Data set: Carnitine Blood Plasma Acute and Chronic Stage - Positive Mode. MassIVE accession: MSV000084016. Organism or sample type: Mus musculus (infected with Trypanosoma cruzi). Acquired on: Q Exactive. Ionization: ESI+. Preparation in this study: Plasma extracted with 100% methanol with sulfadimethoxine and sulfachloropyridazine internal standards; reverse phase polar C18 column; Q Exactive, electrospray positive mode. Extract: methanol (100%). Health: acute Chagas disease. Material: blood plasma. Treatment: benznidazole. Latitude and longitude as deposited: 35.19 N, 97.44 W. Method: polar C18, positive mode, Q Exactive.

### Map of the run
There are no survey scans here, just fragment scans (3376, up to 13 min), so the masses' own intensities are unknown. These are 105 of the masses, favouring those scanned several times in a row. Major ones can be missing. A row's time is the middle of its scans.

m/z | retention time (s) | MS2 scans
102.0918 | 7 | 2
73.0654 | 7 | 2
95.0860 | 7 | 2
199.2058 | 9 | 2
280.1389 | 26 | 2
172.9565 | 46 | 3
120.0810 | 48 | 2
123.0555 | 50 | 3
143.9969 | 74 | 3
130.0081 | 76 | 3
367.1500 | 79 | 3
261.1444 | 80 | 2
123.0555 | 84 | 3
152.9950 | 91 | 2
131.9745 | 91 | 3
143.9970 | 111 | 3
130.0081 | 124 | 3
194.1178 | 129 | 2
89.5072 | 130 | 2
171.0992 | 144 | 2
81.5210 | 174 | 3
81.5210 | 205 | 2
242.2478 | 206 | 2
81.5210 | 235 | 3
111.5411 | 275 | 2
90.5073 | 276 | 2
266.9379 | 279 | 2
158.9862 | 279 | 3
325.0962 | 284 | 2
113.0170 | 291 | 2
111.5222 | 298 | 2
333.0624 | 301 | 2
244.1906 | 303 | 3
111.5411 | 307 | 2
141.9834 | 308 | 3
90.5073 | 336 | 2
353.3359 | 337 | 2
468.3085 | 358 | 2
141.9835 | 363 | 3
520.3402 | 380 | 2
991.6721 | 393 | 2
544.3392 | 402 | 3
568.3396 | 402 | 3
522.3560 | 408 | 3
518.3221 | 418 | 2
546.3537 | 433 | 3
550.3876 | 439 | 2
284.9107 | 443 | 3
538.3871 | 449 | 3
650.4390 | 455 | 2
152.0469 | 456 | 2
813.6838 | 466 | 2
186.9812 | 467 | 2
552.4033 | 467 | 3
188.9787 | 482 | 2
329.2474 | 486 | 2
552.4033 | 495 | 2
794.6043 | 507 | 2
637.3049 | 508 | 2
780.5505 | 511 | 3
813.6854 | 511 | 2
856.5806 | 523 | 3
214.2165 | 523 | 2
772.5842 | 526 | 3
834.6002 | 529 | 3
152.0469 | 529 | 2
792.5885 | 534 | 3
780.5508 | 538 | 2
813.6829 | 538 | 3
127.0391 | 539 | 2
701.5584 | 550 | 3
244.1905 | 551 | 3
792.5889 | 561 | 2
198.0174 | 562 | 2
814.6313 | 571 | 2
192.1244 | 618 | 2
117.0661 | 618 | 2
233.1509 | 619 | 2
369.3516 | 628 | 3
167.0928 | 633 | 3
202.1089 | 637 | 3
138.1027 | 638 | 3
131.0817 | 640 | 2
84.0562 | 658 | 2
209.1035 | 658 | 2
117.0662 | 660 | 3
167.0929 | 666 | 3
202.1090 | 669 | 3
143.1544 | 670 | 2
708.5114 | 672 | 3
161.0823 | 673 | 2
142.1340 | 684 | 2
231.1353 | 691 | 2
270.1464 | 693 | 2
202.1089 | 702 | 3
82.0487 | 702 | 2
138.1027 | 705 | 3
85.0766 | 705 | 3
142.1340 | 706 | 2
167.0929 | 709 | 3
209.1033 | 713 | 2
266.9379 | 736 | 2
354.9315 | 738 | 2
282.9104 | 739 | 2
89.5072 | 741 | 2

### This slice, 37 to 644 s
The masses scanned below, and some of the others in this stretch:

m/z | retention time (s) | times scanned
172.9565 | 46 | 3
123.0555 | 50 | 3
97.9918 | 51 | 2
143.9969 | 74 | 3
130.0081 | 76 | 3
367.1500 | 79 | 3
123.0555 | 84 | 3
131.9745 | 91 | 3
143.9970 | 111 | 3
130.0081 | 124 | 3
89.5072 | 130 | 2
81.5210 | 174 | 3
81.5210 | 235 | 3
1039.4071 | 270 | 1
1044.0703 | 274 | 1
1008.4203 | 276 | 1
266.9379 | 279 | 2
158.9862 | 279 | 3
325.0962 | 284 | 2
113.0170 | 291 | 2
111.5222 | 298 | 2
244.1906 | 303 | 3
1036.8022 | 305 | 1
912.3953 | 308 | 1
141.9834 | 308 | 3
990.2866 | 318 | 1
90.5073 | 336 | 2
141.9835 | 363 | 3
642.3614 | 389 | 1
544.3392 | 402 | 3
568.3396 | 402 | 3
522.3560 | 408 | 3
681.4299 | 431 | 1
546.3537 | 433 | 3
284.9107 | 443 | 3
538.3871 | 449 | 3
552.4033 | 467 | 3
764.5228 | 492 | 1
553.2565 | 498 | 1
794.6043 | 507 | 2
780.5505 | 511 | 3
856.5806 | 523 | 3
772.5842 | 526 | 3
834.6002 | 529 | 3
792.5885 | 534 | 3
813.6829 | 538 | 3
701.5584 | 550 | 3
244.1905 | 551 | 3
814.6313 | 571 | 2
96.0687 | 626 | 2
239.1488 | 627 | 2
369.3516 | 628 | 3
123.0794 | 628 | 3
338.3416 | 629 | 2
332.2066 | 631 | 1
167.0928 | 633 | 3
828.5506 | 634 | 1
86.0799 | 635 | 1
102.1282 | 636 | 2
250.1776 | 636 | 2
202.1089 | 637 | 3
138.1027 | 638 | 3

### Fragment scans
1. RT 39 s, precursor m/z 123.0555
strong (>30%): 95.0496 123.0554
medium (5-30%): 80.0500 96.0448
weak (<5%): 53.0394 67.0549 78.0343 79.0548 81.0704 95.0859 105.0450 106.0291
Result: Precursor loses HCN to 96.0448, HNCO to 80.0500. Ion formula C6H7N2O+; adduct and structure open.

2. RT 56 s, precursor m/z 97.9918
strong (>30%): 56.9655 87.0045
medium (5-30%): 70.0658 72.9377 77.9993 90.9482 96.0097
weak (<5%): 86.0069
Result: Probably not a sample metabolite as such: magnesium adduct ion, MgC2H4NS+. (p = 0.91)

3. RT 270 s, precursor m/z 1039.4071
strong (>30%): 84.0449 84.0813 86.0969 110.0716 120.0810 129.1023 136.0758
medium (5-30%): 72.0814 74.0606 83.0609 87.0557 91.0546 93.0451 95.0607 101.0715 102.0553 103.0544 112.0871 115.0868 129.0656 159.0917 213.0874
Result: Low-mass fragments fit 120.0810 C8H10N+, 110.0716 C5H8N3+, 86.0969 C5H12N+, 84.0813 C5H10N+, 84.0449 C4H6NO+.

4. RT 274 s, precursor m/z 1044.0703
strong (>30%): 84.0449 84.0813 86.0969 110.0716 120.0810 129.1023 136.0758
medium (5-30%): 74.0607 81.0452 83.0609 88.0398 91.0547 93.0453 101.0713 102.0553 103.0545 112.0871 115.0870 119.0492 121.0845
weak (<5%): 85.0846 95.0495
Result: Low-mass fragments fit 120.0810 C8H10N+, 110.0716 C5H8N3+, 86.0969 C5H12N+, 84.0813 C5H10N+, 84.0449 C4H6NO+.

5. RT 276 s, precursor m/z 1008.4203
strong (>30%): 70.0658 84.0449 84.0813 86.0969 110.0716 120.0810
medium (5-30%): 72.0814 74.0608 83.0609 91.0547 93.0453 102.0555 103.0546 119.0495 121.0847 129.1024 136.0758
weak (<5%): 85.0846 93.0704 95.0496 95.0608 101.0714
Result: Low-mass fragments fit 120.0810 C8H10N+, 86.0969 C5H12N+, 84.0813 C5H10N+, 84.0449 C4H6NO+, 70.0658 C4H8N+.

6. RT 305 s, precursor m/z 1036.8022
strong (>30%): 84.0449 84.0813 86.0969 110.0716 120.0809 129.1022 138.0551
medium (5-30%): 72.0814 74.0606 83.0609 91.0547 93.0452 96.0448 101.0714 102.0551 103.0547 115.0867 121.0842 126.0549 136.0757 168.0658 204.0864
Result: Low-mass fragments fit 120.0809 C8H10N+, 110.0716 C5H8N3+, 86.0969 C5H12N+, 84.0813 C5H10N+, 84.0449 C4H6NO+.

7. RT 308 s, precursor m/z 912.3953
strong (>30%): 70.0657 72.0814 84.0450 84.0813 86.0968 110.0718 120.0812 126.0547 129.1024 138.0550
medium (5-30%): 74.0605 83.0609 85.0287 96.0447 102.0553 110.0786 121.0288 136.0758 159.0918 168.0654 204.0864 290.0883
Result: Low-mass fragments fit 120.0812 C8H10N+, 86.0968 C5H12N+, 84.0813 C5H10N+, 84.0450 C4H6NO+, 70.0657 C4H8N+.

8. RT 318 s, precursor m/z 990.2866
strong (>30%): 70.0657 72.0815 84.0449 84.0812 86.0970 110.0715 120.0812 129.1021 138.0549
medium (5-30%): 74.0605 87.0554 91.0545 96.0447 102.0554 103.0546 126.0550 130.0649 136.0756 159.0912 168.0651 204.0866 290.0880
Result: Low-mass fragments fit 120.0812 C8H10N+, 86.0970 C5H12N+, 84.0812 C5H10N+, 84.0449 C4H6NO+, 70.0657 C4H8N+.

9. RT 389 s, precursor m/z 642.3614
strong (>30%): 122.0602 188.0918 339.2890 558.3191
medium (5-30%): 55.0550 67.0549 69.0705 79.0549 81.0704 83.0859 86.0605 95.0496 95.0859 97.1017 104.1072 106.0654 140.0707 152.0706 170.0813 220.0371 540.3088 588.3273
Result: Low-mass fragments fit 95.0859 C7H11+, 95.0496 C6H7O+, 81.0704 C6H9+, 69.0705 C5H9+, 67.0549 C5H7+. Tentative formulas, best first: C29H57NO12P+, score 0.31.

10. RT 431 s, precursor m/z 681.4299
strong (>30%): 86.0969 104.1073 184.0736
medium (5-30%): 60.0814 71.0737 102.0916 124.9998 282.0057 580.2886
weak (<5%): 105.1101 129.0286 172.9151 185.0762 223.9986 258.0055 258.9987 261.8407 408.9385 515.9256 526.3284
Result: Low-mass fragments fit 104.1073 C5H14NO+, 102.0916 C5H12NO+, 86.0969 C5H12N+, 60.0814 C3H10N+.

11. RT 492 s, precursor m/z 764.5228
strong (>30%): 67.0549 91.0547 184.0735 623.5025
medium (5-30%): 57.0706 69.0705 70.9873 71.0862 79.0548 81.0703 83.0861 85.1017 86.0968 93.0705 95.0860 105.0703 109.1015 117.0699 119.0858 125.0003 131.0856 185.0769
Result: Tentative composition C43H75NO8P+. (p = 0.76)

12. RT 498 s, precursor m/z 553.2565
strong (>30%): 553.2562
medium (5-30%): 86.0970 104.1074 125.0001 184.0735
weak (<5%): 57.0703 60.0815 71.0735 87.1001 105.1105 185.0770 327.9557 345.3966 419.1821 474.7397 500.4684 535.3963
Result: Low-mass fragments fit 104.1074 C5H14NO+, 86.0970 C5H12N+, 60.0815 C3H10N+.

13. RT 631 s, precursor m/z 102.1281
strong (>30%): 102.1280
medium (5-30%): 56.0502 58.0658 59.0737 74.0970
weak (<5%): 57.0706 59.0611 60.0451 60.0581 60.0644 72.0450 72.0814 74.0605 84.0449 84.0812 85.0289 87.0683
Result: Precursor loses C2H4 to 74.0970, C2H7N to 57.0706. Tentatively Triethylamine, CCN(CC)CC (C6H15N, [M+H]+). (p = 0.58).
Chance of each structure for C6H15N [M+H]+: Triethylamine, CCN(CC)CC, p=58%; N,N-dimethylbutylamine, CCCCN(C)C, p=4%; hexylamine, CCCCCCN, p=3%; none of these, p=35%

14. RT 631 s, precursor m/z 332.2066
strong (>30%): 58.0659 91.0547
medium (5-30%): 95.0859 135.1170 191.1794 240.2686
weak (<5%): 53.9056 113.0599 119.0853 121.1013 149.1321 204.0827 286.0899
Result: Low-mass fragments fit 135.1170 C10H15+, 95.0859 C7H11+, 91.0547 C7H7+, 58.0659 C3H8N+. Tentative formulas, best first: C16H30NO6+, score 0.85.

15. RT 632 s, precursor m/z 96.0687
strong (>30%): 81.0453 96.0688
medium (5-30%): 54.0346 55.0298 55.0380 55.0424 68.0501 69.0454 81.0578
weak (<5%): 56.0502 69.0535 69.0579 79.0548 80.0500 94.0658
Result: Low-mass fragments fit 81.0453 C4H5N2+, 69.0454 C3H5N2+, 68.0501 C4H6N+, 55.0298 C2H3N2+, 54.0346 C3H4N+.

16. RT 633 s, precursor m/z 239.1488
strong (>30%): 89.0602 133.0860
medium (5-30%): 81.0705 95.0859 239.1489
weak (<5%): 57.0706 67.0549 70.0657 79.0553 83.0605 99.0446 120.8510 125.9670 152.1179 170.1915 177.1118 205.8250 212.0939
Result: [M+H]+ of C10H22O6, probably pentaethylene glycol, OCCOCCOCCOCCOCCO. (p = 0.88).
Chance of each structure for C10H22O6 [M+H]+: pentaethylene glycol, OCCOCCOCCOCCOCCO, p=88%; none of these, p=12%

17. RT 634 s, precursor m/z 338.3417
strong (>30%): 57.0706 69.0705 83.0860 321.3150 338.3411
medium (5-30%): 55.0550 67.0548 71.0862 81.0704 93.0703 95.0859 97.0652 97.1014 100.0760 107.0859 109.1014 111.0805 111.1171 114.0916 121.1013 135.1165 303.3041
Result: Precursor loses NH3 to 321.3150. C22H44NO+; most likely C22H43NO as [M+H]+. No structure assigned. (p = 0.93) Likely class: Fatty Acyls.

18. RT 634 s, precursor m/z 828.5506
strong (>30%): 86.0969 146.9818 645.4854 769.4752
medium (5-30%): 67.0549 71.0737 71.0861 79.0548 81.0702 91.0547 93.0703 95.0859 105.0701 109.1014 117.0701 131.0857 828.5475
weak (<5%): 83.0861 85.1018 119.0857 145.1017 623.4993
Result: C46H80NNaO8P+; most likely C46H80NO8P as [M+Na]+. No structure assigned. (p = 0.81)

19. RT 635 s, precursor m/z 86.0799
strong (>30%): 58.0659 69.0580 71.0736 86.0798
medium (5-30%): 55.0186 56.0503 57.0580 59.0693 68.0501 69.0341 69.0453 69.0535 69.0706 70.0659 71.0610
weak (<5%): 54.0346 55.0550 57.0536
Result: Precursor loses NH3 to 69.0535. C4H9N2+; most likely C4H8N2 as [M+H]+. No structure assigned. The selected precursor is its M+1 isotope peak. (p = 0.80)

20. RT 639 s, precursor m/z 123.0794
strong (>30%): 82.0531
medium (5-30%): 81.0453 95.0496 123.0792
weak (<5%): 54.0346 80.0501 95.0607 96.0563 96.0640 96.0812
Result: Precursor loses C2H4 to 95.0496. Low-mass fragments fit 95.0496 C6H7O+, 81.0453 C4H5N2+.

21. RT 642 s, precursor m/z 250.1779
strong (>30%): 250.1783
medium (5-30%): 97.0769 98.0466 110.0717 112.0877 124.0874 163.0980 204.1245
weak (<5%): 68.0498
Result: Tentative composition C11H20N7+. (p = 0.66).
Chance of each structure for C11H19N7 [M+H]+: N=C1N=CCN1CCNCCC[N+]1=CCN=C1[NH-], p=12%; CCc1nn(C)c(NCCCc2ncn[nH]2)c1N, p=4%; CC(C)(CCC(C)(C)c1ncn[nH]1)c1nn[nH]n1, p=4%; none of these, p=80%

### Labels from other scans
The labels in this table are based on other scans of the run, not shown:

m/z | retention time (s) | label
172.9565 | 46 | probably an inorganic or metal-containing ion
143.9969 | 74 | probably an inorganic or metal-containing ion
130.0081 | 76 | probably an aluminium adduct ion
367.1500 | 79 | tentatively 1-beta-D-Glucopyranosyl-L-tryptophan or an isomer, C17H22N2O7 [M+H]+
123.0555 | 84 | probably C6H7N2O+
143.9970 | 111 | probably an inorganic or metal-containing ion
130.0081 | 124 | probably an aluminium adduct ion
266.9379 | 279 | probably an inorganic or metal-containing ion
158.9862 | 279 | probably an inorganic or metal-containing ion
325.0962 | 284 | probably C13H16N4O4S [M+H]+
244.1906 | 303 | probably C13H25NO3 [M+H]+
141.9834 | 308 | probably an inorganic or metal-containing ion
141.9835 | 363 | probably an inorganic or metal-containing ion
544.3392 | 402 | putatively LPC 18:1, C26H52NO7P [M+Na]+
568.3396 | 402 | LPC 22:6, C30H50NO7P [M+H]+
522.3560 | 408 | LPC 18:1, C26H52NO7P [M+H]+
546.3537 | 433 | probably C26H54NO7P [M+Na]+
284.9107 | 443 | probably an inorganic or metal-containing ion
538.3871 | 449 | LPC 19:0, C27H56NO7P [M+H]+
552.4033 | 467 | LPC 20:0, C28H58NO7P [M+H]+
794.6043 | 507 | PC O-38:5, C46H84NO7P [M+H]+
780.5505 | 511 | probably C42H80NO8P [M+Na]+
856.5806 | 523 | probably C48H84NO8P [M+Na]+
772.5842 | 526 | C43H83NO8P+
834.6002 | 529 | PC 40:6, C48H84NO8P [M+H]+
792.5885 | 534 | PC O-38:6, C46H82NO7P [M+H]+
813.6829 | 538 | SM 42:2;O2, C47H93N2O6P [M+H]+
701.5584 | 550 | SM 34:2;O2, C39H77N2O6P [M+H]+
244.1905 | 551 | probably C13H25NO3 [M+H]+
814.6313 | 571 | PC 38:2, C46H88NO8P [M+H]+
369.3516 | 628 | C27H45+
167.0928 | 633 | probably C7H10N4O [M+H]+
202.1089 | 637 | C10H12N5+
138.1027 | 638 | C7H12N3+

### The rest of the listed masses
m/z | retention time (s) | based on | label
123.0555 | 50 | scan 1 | probably C6H7N2O+
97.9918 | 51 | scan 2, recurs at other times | probably a magnesium adduct ion (perhaps background, or a peak's tail)
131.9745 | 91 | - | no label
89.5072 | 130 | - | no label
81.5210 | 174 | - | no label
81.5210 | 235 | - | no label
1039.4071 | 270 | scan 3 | no label
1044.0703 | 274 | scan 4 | no label
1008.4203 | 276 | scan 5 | no label
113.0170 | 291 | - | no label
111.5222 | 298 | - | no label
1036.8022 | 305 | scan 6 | no label
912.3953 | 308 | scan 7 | no label
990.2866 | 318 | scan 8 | no label
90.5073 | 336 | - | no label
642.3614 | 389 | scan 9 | no label
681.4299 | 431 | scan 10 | no label
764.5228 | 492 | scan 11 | tentatively C43H75NO8P+
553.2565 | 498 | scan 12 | no label
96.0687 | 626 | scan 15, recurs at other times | no label (perhaps background, or a peak's tail)
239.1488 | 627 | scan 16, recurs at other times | likely pentaethylene glycol, C10H22O6 [M+H]+, usually a lab contaminant (perhaps background, or a peak's tail)
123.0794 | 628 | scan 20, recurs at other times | no label (perhaps background, or a peak's tail)
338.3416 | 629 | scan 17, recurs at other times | probably C22H43NO [M+H]+ (perhaps background, or a peak's tail)
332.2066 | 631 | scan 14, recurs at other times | no label (perhaps background, or a peak's tail)
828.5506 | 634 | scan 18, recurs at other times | probably C46H80NO8P [M+Na]+ (perhaps background, or a peak's tail)
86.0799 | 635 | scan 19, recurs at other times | perhaps an isotope peak of C4H9N2+ (perhaps background, or a peak's tail)
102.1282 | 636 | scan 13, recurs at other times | tentatively Triethylamine, C6H15N [M+H]+, usually a lab contaminant (perhaps background, or a peak's tail)
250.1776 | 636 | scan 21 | tentatively C11H20N7+